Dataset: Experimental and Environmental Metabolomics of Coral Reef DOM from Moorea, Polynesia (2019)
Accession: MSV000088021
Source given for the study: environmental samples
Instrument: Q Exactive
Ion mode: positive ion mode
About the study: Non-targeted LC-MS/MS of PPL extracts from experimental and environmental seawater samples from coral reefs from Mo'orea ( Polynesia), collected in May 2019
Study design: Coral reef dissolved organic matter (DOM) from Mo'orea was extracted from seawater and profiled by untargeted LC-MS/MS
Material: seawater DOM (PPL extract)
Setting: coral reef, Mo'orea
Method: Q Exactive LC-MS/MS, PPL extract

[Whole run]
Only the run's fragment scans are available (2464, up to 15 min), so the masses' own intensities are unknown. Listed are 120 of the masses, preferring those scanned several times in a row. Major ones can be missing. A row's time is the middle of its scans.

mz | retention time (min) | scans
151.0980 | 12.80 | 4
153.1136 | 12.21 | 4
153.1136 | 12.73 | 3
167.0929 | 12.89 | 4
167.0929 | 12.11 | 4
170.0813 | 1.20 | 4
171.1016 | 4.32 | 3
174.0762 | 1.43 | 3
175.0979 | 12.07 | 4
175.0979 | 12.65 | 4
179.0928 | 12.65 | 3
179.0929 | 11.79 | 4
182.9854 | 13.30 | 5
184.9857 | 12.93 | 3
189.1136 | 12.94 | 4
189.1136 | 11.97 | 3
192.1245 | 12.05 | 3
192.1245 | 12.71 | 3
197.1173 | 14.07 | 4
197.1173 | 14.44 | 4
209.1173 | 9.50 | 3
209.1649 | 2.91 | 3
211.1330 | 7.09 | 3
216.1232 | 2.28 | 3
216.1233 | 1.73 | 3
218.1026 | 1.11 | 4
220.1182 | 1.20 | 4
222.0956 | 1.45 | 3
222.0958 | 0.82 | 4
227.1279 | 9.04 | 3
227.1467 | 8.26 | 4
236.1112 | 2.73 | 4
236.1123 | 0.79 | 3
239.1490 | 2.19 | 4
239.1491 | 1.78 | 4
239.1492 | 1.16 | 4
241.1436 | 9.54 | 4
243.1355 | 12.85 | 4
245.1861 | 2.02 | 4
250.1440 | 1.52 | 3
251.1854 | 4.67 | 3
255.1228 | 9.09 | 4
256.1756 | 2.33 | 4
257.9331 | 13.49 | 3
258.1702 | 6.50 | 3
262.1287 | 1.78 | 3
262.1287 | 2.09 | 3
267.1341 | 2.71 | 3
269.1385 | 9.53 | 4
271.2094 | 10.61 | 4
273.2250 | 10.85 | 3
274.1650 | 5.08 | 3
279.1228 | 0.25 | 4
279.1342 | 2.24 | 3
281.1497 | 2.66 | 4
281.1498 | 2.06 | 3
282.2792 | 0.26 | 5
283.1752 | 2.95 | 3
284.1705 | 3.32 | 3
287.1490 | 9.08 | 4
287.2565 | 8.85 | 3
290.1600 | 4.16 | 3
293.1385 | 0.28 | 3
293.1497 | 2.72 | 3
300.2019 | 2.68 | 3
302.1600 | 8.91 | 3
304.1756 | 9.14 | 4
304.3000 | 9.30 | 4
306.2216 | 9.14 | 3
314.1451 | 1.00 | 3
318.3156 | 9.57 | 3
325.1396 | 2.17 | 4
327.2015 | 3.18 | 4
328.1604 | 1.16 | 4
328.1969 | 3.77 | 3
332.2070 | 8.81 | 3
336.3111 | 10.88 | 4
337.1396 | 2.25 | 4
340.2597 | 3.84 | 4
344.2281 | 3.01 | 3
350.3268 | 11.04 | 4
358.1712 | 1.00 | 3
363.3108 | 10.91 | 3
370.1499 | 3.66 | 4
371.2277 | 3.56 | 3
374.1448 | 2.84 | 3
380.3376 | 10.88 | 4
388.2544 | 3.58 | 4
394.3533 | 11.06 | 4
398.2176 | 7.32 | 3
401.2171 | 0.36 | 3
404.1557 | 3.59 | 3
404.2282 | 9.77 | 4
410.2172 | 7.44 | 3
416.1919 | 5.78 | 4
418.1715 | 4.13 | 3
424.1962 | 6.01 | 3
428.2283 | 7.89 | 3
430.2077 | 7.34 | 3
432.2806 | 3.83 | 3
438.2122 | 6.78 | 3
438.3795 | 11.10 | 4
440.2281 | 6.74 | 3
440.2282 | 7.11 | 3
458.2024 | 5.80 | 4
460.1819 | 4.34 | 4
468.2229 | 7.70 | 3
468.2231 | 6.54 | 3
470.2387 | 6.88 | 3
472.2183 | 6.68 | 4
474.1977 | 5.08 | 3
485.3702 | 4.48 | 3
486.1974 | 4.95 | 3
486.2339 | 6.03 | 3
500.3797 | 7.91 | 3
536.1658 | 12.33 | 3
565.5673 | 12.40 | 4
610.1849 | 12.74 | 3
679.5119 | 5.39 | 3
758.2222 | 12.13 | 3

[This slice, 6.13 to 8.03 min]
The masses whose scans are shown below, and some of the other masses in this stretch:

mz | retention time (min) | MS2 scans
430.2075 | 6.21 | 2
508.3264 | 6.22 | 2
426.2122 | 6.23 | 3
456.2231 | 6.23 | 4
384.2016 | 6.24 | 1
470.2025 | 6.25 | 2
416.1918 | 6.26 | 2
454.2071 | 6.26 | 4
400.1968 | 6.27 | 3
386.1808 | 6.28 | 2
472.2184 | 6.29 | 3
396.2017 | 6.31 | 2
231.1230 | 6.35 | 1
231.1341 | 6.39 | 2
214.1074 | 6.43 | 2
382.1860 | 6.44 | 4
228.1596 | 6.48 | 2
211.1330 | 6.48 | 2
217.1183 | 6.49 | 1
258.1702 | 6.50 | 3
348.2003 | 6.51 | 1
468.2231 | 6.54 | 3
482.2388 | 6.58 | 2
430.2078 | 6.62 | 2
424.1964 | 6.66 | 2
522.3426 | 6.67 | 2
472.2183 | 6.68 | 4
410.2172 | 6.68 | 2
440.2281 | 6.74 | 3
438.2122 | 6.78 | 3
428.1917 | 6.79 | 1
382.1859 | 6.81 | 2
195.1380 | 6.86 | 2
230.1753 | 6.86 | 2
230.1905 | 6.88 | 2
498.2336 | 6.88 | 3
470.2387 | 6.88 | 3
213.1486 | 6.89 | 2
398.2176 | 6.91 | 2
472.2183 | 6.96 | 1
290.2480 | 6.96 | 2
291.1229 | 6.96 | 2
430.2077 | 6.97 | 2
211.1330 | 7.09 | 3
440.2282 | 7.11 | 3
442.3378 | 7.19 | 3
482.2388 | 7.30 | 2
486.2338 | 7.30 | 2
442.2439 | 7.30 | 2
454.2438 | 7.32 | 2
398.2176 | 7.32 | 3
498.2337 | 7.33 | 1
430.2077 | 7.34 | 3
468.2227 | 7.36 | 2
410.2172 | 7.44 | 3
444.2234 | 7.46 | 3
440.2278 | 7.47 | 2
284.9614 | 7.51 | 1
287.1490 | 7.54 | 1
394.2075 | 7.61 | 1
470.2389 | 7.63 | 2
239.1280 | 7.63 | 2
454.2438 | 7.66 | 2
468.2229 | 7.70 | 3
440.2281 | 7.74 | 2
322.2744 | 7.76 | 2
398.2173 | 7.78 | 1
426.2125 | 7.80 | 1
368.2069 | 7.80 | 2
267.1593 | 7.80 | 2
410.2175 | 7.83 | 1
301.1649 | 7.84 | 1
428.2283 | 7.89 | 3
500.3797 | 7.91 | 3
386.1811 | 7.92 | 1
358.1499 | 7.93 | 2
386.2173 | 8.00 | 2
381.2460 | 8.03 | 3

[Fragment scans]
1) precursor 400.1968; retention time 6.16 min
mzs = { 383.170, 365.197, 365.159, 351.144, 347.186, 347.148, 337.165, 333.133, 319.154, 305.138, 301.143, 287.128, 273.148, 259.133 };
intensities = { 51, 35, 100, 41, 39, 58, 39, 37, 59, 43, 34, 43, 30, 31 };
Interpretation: C19H30NO8+; most likely C19H26O8 as [M+NH4]+. No structure assigned.
Fragment ions:
  259.133 C16H19O3+
  273.148 C17H21O3+
  287.128 C17H19O4+
  301.143 C18H21O4+
  305.138 C17H21O5+
  319.154 C18H23O5+
  333.133 C18H21O6+
  337.165 C18H25O6+ (CH5NO2 lost)
  347.148 C19H23O6+ (2 H2O + NH3 lost)
  351.144 C18H23O7+
  365.159 C19H25O7+ (H2O + NH3 lost)
  383.170 C19H27O8+ (NH3 lost)

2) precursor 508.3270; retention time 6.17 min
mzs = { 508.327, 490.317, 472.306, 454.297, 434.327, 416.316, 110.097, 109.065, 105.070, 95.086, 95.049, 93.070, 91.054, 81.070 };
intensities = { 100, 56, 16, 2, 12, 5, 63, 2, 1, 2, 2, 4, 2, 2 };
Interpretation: Composition C28H46NO7+; not identified further.
Fragment ions:
  93.070 C7H9+
  110.097 C7H12N+
  416.316 C26H42NO3+ (C2H4O4 lost)
  434.327 C26H44NO4+ (C2H2O3 lost)
  472.306 C28H42NO5+ (2 H2O lost)
  490.317 C28H44NO6+ (H2O lost)
  508.327 precursor

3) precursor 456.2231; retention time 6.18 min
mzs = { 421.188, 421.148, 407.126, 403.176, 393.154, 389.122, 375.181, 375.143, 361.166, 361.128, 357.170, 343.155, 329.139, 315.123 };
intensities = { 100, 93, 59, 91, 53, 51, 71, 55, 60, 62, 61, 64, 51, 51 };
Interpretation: C22H34NO9+; most likely C22H30O9 as [M+NH4]+. No structure assigned.
Fragment ions:
  329.139 C19H21O5+
  343.155 C20H23O5+
  357.170 C21H25O5+
  361.128 C19H21O7+
  361.166 C20H25O6+
  375.143 C20H23O7+
  375.181 C21H27O6+
  393.154 C20H25O8+
  403.176 C22H27O7+ (2 H2O + NH3 lost)
  421.188 C22H29O8+ (H2O + NH3 lost)

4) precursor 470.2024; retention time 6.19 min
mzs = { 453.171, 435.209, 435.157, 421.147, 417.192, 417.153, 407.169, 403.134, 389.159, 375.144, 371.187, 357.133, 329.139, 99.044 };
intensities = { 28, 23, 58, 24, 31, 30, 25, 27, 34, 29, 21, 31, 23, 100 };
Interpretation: C22H32NO10+; most likely C22H28O10 as [M+NH4]+. No structure assigned.
Fragment ions:
  99.044 C5H7O2+
  329.139 C19H21O5+
  357.133 C20H21O6+
  375.144 C20H23O7+
  389.159 C21H25O7+
  407.169 C21H27O8+ (CH5NO2 lost)
  417.153 C22H25O8+ (2 H2O + NH3 lost)

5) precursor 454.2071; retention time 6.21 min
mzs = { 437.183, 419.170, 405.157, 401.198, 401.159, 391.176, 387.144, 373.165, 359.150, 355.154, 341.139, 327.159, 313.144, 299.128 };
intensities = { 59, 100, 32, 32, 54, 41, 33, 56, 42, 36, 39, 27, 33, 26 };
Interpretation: C22H32NO9+; most likely C22H28O9 as [M+NH4]+. No structure assigned.
Fragment ions:
  313.144 C19H21O4+
  327.159 C20H23O4+
  341.139 C20H21O5+
  355.154 C21H23O5+
  359.150 C20H23O6+
  373.165 C21H25O6+
  387.144 C21H23O7+
  391.176 C21H27O7+ (CH5NO2 lost)
  401.159 C22H25O7+ (2 H2O + NH3 lost)
  405.157 C21H25O8+
  419.170 C22H27O8+ (H2O + NH3 lost)
  437.183 C22H29O9+ (NH3 lost)

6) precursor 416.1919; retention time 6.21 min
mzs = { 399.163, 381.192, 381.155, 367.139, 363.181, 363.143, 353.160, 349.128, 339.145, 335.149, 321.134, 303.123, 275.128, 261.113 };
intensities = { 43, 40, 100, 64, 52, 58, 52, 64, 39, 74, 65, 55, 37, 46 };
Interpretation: C19H30NO9+; most likely C19H26O9 as [M+NH4]+. No structure assigned.
Fragment ions:
  275.128 C16H19O4+
  303.123 C17H19O5+
  321.134 C17H21O6+
  335.149 C18H23O6+
  339.145 C17H23O7+ (C2H7NO2 lost)
  349.128 C18H21O7+
  353.160 C18H25O7+ (CH5NO2 lost)
  363.143 C19H23O7+ (2 H2O + NH3 lost)
  367.139 C18H23O8+
  381.155 C19H25O8+ (H2O + NH3 lost)

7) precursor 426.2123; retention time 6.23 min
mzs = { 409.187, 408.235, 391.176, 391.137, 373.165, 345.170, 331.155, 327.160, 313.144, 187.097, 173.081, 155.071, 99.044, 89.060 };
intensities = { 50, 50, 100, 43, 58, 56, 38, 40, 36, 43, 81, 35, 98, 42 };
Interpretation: Composition C21H32NO8+; not identified further.
Fragment ions:
  89.060 C4H9O2+
  99.044 C5H7O2+
  155.071 C8H11O3+
  173.081 C8H13O4+
  187.097 C9H15O4+
  313.144 C19H21O4+
  327.160 C20H23O4+
  331.155 C19H23O5+
  345.170 C20H25O5+
  373.165 C21H25O6+ (2 H2O + NH3 lost)
  391.176 C21H27O7+ (H2O + NH3 lost)
  409.187 C21H29O8+ (NH3 lost)

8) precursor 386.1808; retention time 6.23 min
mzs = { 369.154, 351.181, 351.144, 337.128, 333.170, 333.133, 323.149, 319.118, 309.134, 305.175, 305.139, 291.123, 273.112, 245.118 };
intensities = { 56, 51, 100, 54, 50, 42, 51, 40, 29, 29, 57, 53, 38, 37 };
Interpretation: C18H28NO8+; most likely C18H24O8 as [M+NH4]+. No structure assigned.
Fragment ions:
  245.118 C15H17O3+
  273.112 C16H17O4+
  291.123 C16H19O5+
  305.139 C17H21O5+
  309.134 C16H21O6+ (C2H7NO2 lost)
  319.118 C17H19O6+
  323.149 C17H23O6+ (CH5NO2 lost)
  333.133 C18H21O6+ (2 H2O + NH3 lost)
  337.128 C17H21O7+
  351.144 C18H23O7+ (H2O + NH3 lost)
  369.154 C18H25O8+ (NH3 lost)

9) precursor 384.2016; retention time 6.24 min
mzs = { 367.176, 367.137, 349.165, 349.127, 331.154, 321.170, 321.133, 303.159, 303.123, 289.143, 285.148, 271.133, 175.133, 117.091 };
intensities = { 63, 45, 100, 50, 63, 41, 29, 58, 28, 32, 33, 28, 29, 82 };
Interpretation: Composition C19H30NO7+; not identified further.
Fragment ions:
  117.091 C6H13O2+
  175.133 C9H19O3+
  271.133 C17H19O3+
  285.148 C18H21O3+
  289.143 C17H21O4+
  303.123 C17H19O5+
  303.159 C18H23O4+
  321.133 C17H21O6+
  321.170 C18H25O5+ (CH5NO2 lost)
  331.154 C19H23O5+ (2 H2O + NH3 lost)
  349.165 C19H25O6+ (H2O + NH3 lost)
  367.176 C19H27O7+ (NH3 lost)

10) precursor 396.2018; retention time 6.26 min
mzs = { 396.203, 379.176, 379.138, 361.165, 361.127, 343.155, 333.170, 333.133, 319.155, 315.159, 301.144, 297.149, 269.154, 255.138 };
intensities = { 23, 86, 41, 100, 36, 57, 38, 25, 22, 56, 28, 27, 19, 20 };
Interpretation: C20H30NO7+; most likely C20H26O7 as [M+NH4]+. No structure assigned.
Fragment ions:
  255.138 C17H19O2+
  269.154 C18H21O2+
  297.149 C19H21O3+
  301.144 C18H21O4+
  315.159 C19H23O4+
  319.155 C18H23O5+ (C2H7NO2 lost)
  333.133 C18H21O6+
  333.170 C19H25O5+ (CH5NO2 lost)
  343.155 C20H23O5+ (2 H2O + NH3 lost)
  361.165 C20H25O6+ (H2O + NH3 lost)
  379.176 C20H27O7+ (NH3 lost)
  396.203 precursor

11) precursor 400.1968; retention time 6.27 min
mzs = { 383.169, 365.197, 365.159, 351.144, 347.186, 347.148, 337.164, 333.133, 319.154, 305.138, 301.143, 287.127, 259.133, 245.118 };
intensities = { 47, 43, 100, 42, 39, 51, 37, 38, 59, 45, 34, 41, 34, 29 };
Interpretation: C19H30NO8+; most likely C19H26O8 as [M+NH4]+. No structure assigned.
Fragment ions:
  259.133 C16H19O3+
  287.127 C17H19O4+
  301.143 C18H21O4+
  305.138 C17H21O5+
  319.154 C18H23O5+
  333.133 C18H21O6+
  337.164 C18H25O6+ (CH5NO2 lost)
  347.148 C19H23O6+ (2 H2O + NH3 lost)
  351.144 C18H23O7+
  365.159 C19H25O7+ (H2O + NH3 lost)
  383.169 C19H27O8+ (NH3 lost)

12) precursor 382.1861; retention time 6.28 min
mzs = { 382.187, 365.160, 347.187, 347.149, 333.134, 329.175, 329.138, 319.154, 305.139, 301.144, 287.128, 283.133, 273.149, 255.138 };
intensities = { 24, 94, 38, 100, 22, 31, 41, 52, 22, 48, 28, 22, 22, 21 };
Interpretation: Composition C19H28NO7+; not identified further.
Fragment ions:
  255.138 C17H19O2+
  273.149 C17H21O3+
  283.133 C18H19O3+
  287.128 C17H19O4+
  301.144 C18H21O4+
  305.139 C17H21O5+ (C2H7NO2 lost)
  319.154 C18H23O5+ (CH5NO2 lost)
  329.138 C19H21O5+ (2 H2O + NH3 lost)
  333.134 C18H21O6+
  347.149 C19H23O6+ (H2O + NH3 lost)
  365.160 C19H25O7+ (NH3 lost)
  382.187 precursor

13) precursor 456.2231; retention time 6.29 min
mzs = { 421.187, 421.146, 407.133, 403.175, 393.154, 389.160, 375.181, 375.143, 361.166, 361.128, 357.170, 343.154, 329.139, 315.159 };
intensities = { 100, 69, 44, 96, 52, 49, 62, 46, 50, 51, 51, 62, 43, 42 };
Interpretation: C22H34NO9+; most likely C22H30O9 as [M+NH4]+. No structure assigned.
Fragment ions:
  315.159 C19H23O4+
  329.139 C19H21O5+
  343.154 C20H23O5+
  357.170 C21H25O5+
  361.128 C19H21O7+
  361.166 C20H25O6+
  375.143 C20H23O7+
  375.181 C21H27O6+
  389.160 C21H25O7+
  393.154 C20H25O8+
  403.175 C22H27O7+ (2 H2O + NH3 lost)
  421.187 C22H29O8+ (H2O + NH3 lost)

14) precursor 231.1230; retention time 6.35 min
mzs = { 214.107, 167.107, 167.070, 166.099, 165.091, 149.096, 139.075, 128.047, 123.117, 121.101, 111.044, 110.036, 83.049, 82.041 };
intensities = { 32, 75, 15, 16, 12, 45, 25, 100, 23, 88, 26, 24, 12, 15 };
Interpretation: Tentative composition C11H19O5+.
Fragment ions:
  83.049 C5H7O+
  110.036 C6H6O2+•
  111.044 C6H7O2+
  121.101 C9H13+
  123.117 C9H15+
  139.075 C8H11O2+ (C3H8O3 lost)
  149.096 C10H13O+
  165.091 C10H13O2+
  166.099 C10H14O2+•
  167.070 C9H11O3+
  167.107 C10H15O2+ (CH2O2 + H2O lost)

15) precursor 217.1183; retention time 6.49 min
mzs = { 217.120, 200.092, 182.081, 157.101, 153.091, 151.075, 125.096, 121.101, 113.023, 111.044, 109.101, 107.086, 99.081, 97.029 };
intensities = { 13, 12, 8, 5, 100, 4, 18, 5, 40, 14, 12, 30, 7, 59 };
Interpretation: C9H17N2O4+; most likely C9H13NO4 as [M+NH4]+. No structure assigned.
Fragment ions:
  97.029 C5H5O2+
  99.081 C6H11O+
  107.086 C8H11+
  109.101 C8H13+
  111.044 C6H7O2+
  113.023 C5H5O3+
  125.096 C8H13O+ (CH4N2O3 lost)
  182.081 C9H12NO3+ (H2O + NH3 lost)
  200.092 C9H14NO4+ (NH3 lost)
  217.120 precursor

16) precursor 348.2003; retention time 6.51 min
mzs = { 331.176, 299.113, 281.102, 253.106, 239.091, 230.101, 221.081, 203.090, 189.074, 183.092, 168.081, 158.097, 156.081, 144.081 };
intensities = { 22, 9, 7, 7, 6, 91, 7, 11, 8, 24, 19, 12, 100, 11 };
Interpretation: Small ions: 158.097 C11H12N+, 156.081 C11H10N+, 144.081 C10H10N+. Tentative formulas, best first: C20H30NO2S+ 0.21.

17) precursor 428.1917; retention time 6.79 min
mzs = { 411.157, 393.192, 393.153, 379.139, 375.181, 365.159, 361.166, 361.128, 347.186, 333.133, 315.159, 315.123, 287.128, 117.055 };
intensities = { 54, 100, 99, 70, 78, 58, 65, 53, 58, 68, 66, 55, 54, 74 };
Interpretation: Composition C20H30NO9+; not identified further.
Fragment ions:
  117.055 C5H9O3+
  287.128 C17H19O4+
  315.123 C18H19O5+
  315.159 C19H23O4+
  333.133 C18H21O6+
  361.128 C19H21O7+
  365.159 C19H25O7+ (CH5NO2 lost)
  379.139 C19H23O8+

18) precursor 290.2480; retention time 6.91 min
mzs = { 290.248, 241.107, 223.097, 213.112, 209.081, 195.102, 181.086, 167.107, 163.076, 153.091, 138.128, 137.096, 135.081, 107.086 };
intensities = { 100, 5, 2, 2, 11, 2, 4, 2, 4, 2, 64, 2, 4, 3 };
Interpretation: Tentative composition C19H32NO+. This scan alone may not settle the call.
Fragment ions:
  107.086 C8H11+
  135.081 C9H11O+
  138.128 C9H16N+
  290.248 precursor

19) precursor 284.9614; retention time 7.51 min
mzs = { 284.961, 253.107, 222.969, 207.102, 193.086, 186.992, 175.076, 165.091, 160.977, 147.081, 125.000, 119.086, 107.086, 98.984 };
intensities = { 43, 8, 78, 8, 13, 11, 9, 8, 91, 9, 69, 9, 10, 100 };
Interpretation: [M+H]+ of C6H12Cl3O4P; a weak lead is Tris(2-chloroethyl) phosphate, O=P(OCCCl)(OCCCl)OCCCl or something close to it. This scan alone may not settle the call.
Ranked candidates for C6H12Cl3O4P [M+H]+:
  Tris(2-chloroethyl) phosphate, O=P(OCCCl)(OCCCl)OCCCl, p=0.16
  not listed, p=0.84

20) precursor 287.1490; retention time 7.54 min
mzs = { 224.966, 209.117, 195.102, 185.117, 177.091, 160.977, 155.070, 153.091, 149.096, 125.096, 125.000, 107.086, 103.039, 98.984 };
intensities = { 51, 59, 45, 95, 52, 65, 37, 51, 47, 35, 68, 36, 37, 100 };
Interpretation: C14H23O6+; most likely C14H22O6 as [M+H]+. No structure assigned.
Fragment ions:
  103.039 C4H7O3+
  107.086 C8H11+
  125.096 C8H13O+
  149.096 C10H13O+
  153.091 C9H13O2+
  155.070 C8H11O3+
  177.091 C11H13O2+
  185.117 C10H17O3+
  195.102 C11H15O3+ (C3H8O3 lost)
  209.117 C12H17O3+ (C2H6O3 lost)

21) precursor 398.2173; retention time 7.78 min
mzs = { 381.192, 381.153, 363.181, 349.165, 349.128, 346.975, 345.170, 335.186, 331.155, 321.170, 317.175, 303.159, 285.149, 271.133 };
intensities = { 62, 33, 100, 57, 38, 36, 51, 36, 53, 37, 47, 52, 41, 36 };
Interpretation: C20H32NO7+; most likely C20H28O7 as [M+NH4]+. No structure assigned.
Fragment ions:
  271.133 C17H19O3+
  285.149 C18H21O3+
  303.159 C18H23O4+
  317.175 C19H25O4+
  321.170 C18H25O5+ (C2H7NO2 lost)
  331.155 C19H23O5+
  335.186 C19H27O5+ (CH5NO2 lost)
  345.170 C20H25O5+ (2 H2O + NH3 lost)
  349.165 C19H25O6+
  363.181 C20H27O6+ (H2O + NH3 lost)
  381.192 C20H29O7+ (NH3 lost)

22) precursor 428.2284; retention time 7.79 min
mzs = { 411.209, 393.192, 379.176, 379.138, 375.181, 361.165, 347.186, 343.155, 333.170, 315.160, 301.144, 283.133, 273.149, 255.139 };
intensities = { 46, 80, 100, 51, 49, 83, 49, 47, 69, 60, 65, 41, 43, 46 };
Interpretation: C21H34NO8+; most likely C21H30O8 as [M+NH4]+. No structure assigned.
Fragment ions:
  283.133 C18H19O3+
  301.144 C18H21O4+
  315.160 C19H23O4+
  333.170 C19H25O5+
  343.155 C20H23O5+
  347.186 C20H27O5+
  361.165 C20H25O6+
  375.181 C21H27O6+ (2 H2O + NH3 lost)
  379.176 C20H27O7+
  393.192 C21H29O7+ (H2O + NH3 lost)

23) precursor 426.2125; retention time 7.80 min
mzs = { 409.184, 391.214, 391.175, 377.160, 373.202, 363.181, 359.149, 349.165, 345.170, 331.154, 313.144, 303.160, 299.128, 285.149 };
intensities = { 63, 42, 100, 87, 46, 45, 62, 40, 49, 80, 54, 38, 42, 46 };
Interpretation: C21H32NO8+; most likely C21H28O8 as [M+NH4]+. No structure assigned.
Fragment ions:
  285.149 C18H21O3+
  299.128 C18H19O4+
  303.160 C18H23O4+
  313.144 C19H21O4+
  331.154 C19H23O5+
  345.170 C20H25O5+
  349.165 C19H25O6+ (C2H7NO2 lost)
  359.149 C20H23O6+
  363.181 C20H27O6+ (CH5NO2 lost)
  377.160 C20H25O7+
  391.175 C21H27O7+ (H2O + NH3 lost)
  409.184 C21H29O8+ (NH3 lost)

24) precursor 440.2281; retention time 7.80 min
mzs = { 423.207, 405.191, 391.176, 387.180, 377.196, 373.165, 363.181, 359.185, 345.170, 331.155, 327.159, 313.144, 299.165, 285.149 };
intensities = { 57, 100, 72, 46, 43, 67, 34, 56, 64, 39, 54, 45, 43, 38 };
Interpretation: C22H34NO8+; most likely C22H30O8 as [M+NH4]+. No structure assigned.
Fragment ions:
  299.165 C19H23O3+
  313.144 C19H21O4+
  327.159 C20H23O4+
  331.155 C19H23O5+
  345.170 C20H25O5+
  359.185 C21H27O5+
  363.181 C20H27O6+ (C2H7NO2 lost)
  373.165 C21H25O6+
  377.196 C21H29O6+ (CH5NO2 lost)
  387.180 C22H27O6+ (2 H2O + NH3 lost)
  391.176 C21H27O7+
  405.191 C22H29O7+ (H2O + NH3 lost)

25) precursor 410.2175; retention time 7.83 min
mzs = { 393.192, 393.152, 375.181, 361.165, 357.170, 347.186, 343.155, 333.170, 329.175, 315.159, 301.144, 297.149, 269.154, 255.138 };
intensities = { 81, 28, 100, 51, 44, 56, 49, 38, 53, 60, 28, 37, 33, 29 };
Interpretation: C21H32NO7+; most likely C21H28O7 as [M+NH4]+. No structure assigned.
Fragment ions:
  269.154 C18H21O2+
  297.149 C19H21O3+
  301.144 C18H21O4+
  315.159 C19H23O4+
  329.175 C20H25O4+
  333.170 C19H25O5+ (C2H7NO2 lost)
  343.155 C20H23O5+
  347.186 C20H27O5+ (CH5NO2 lost)
  357.170 C21H25O5+ (2 H2O + NH3 lost)
  361.165 C20H25O6+
  375.181 C21H27O6+ (H2O + NH3 lost)
  393.192 C21H29O7+ (NH3 lost)

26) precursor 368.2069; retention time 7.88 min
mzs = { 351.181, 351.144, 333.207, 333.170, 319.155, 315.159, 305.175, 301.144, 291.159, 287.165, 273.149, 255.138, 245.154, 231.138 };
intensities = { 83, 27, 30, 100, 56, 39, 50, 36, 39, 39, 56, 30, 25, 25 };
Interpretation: C19H30NO6+; most likely C19H26O6 as [M+NH4]+. No structure assigned.
Fragment ions:
  231.138 C15H19O2+
  245.154 C16H21O2+
  255.138 C17H19O2+
  273.149 C17H21O3+
  287.165 C18H23O3+
  291.159 C17H23O4+ (C2H7NO2 lost)
  301.144 C18H21O4+
  305.175 C18H25O4+ (CH5NO2 lost)
  315.159 C19H23O4+ (2 H2O + NH3 lost)
  319.155 C18H23O5+
  333.170 C19H25O5+ (H2O + NH3 lost)
  351.181 C19H27O6+ (NH3 lost)

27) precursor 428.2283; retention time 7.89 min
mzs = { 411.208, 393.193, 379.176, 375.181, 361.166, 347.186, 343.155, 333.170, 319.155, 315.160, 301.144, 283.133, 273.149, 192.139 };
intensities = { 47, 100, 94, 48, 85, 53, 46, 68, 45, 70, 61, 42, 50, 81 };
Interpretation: Composition C21H34NO8+; not identified further.
Fragment ions:
  192.139 C12H18NO+
  283.133 C18H19O3+
  301.144 C18H21O4+
  315.160 C19H23O4+
  319.155 C18H23O5+
  333.170 C19H25O5+
  343.155 C20H23O5+
  347.186 C20H27O5+
  361.166 C20H25O6+
  375.181 C21H27O6+ (2 H2O + NH3 lost)
  379.176 C20H27O7+
  393.193 C21H29O7+ (H2O + NH3 lost)

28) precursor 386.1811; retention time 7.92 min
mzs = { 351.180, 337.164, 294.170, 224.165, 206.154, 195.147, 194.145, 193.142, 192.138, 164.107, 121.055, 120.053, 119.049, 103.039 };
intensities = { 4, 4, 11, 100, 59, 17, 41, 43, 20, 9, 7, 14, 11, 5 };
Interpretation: Tentative composition C18H28NO8+.
Fragment ions:
  103.039 C4H7O3+
  119.049 C8H7O+
  164.107 C10H14NO+
  192.138 C12H18NO+
  206.154 C13H20NO+
  224.165 C13H22NO2+
  294.170 C16H24NO4+ (C2H4O4 lost)

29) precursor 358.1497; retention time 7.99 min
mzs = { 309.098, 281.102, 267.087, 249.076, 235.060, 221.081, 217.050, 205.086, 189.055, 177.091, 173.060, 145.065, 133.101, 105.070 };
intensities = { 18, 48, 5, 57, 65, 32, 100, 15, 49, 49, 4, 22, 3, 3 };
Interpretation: C16H24NO8+; most likely C16H20O8 as [M+NH4]+. No structure assigned. Class: Carboxylic acids and derivatives.
Ranked candidates for C16H20O8 [M+NH4]+:
  COC(=O)C1C2C=CC(C1C(=O)OC)C(C(=O)OC)C2C(=O)OC, p=0.10
  not listed, p=0.90
Fragment ions:
  145.065 C10H9O+
  173.060 C11H9O2+
  177.091 C11H13O2+
  189.055 C11H9O3+
  205.086 C12H13O3+
  221.081 C12H13O4+
  249.076 C13H13O5+
  267.087 C13H15O6+ (C3H9NO2 lost)
  281.102 C14H17O6+ (C2H7NO2 lost)
  309.098 C15H17O7+

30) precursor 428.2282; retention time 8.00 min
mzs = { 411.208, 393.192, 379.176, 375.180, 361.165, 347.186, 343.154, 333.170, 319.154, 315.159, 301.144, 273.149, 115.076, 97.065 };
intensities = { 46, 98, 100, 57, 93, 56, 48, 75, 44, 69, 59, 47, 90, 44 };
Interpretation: C21H34NO8+; most likely C21H30O8 as [M+NH4]+. No structure assigned.
Fragment ions:
  97.065 C6H9O+
  115.076 C6H11O2+
  301.144 C18H21O4+
  315.159 C19H23O4+
  319.154 C18H23O5+
  333.170 C19H25O5+
  343.154 C20H23O5+
  347.186 C20H27O5+
  361.165 C20H25O6+
  375.180 C21H27O6+ (2 H2O + NH3 lost)
  379.176 C20H27O7+
  393.192 C21H29O7+ (H2O + NH3 lost)

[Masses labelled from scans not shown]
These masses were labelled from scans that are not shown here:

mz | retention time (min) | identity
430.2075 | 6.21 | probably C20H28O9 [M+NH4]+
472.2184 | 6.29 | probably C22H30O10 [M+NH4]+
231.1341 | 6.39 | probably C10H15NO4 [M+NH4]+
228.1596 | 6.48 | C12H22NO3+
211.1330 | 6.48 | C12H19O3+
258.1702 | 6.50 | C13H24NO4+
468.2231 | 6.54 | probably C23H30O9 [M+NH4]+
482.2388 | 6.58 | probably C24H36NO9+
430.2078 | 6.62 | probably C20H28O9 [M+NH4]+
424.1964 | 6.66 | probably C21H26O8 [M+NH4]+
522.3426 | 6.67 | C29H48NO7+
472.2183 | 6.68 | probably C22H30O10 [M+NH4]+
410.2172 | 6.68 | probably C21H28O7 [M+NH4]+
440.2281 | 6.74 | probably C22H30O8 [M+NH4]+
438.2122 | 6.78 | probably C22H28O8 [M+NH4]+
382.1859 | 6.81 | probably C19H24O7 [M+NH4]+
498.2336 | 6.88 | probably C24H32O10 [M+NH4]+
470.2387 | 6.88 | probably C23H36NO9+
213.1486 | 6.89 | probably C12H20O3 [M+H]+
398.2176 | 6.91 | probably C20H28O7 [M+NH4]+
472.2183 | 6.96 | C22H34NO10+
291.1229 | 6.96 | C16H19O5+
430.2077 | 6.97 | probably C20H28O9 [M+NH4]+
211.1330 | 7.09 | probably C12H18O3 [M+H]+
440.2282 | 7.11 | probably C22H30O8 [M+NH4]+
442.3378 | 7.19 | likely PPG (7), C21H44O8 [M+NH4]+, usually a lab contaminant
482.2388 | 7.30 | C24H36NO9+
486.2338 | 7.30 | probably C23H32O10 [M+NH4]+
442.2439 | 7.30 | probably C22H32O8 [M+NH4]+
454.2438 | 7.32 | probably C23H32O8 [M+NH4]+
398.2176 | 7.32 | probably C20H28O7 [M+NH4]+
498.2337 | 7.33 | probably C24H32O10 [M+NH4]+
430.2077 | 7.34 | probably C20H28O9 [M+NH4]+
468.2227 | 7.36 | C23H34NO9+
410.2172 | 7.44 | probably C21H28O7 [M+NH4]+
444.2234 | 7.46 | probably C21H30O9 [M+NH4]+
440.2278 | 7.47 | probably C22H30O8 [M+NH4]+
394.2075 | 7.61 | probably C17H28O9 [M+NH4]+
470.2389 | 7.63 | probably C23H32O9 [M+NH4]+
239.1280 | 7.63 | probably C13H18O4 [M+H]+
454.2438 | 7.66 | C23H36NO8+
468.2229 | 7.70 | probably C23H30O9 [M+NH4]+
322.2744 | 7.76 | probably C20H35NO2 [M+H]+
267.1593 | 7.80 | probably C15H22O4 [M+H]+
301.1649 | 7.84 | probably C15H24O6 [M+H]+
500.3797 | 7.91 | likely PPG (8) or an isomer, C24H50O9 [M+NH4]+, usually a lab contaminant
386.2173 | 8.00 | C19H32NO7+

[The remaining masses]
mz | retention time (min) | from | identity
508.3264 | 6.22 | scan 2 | C28H46NO7+
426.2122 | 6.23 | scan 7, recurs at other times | C21H32NO8+ (perhaps background, or a peak's tail)
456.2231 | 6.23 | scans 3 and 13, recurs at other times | probably C22H30O9 [M+NH4]+ (perhaps background, or a peak's tail)
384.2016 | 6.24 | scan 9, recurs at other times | C19H30NO7+ (perhaps background, or a peak's tail)
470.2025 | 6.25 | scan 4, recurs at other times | probably C22H28O10 [M+NH4]+ (perhaps background, or a peak's tail)
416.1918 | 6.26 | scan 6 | probably C19H26O9 [M+NH4]+
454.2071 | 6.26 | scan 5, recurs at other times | probably C22H28O9 [M+NH4]+ (perhaps background, or a peak's tail)
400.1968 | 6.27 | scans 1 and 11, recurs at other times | probably C19H26O8 [M+NH4]+ (perhaps background, or a peak's tail)
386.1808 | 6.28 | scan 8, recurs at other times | probably C18H24O8 [M+NH4]+ (perhaps background, or a peak's tail)
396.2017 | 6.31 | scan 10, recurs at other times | probably C20H26O7 [M+NH4]+ (perhaps background, or a peak's tail)
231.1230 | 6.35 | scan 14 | tentatively C11H19O5+
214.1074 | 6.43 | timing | probably [M+H]+ of the molecule that gives 231.1341 (C10H15NO4)
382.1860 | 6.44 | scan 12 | C19H28NO7+
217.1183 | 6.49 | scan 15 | probably C9H13NO4 [M+NH4]+
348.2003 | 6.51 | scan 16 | unknown
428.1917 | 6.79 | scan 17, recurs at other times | C20H30NO9+ (perhaps background, or a peak's tail)
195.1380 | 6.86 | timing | probably [M+H-H2O]+ of the molecule that gives 213.1486 (C12H20O3)
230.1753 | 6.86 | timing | probably [M+NH4]+ of the molecule that gives 213.1486 (C12H20O3)
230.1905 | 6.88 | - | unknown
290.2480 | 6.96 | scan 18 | tentatively C19H32NO+
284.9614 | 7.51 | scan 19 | tentatively Tris(2-chloroethyl) phosphate or an isomer, C6H12Cl3O4P [M+H]+, usually a lab contaminant
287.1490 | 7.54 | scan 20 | probably C14H22O6 [M+H]+
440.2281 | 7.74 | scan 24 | probably C22H30O8 [M+NH4]+
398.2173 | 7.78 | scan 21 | probably C20H28O7 [M+NH4]+
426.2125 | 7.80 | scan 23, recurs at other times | probably C21H28O8 [M+NH4]+ (perhaps background, or a peak's tail)
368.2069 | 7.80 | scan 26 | probably C19H26O6 [M+NH4]+
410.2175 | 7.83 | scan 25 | probably C21H28O7 [M+NH4]+
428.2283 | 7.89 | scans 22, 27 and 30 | probably C21H30O8 [M+NH4]+
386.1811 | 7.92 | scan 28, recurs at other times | tentatively C18H28NO8+ (perhaps background, or a peak's tail)
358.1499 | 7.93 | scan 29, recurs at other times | probably C16H20O8 [M+NH4]+ (perhaps background, or a peak's tail)
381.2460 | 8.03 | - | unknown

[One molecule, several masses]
- At 6.39 min, 2 masses probably come from one molecule, C10H15NO4: 231.1341 [M+NH4]+ and 214.1074 [M+H]+.
- At 6.89 min, 3 masses probably come from one molecule, C12H20O3: 213.1486 [M+H]+, 230.1753 [M+NH4]+ and 195.1380 [M+H-H2O]+.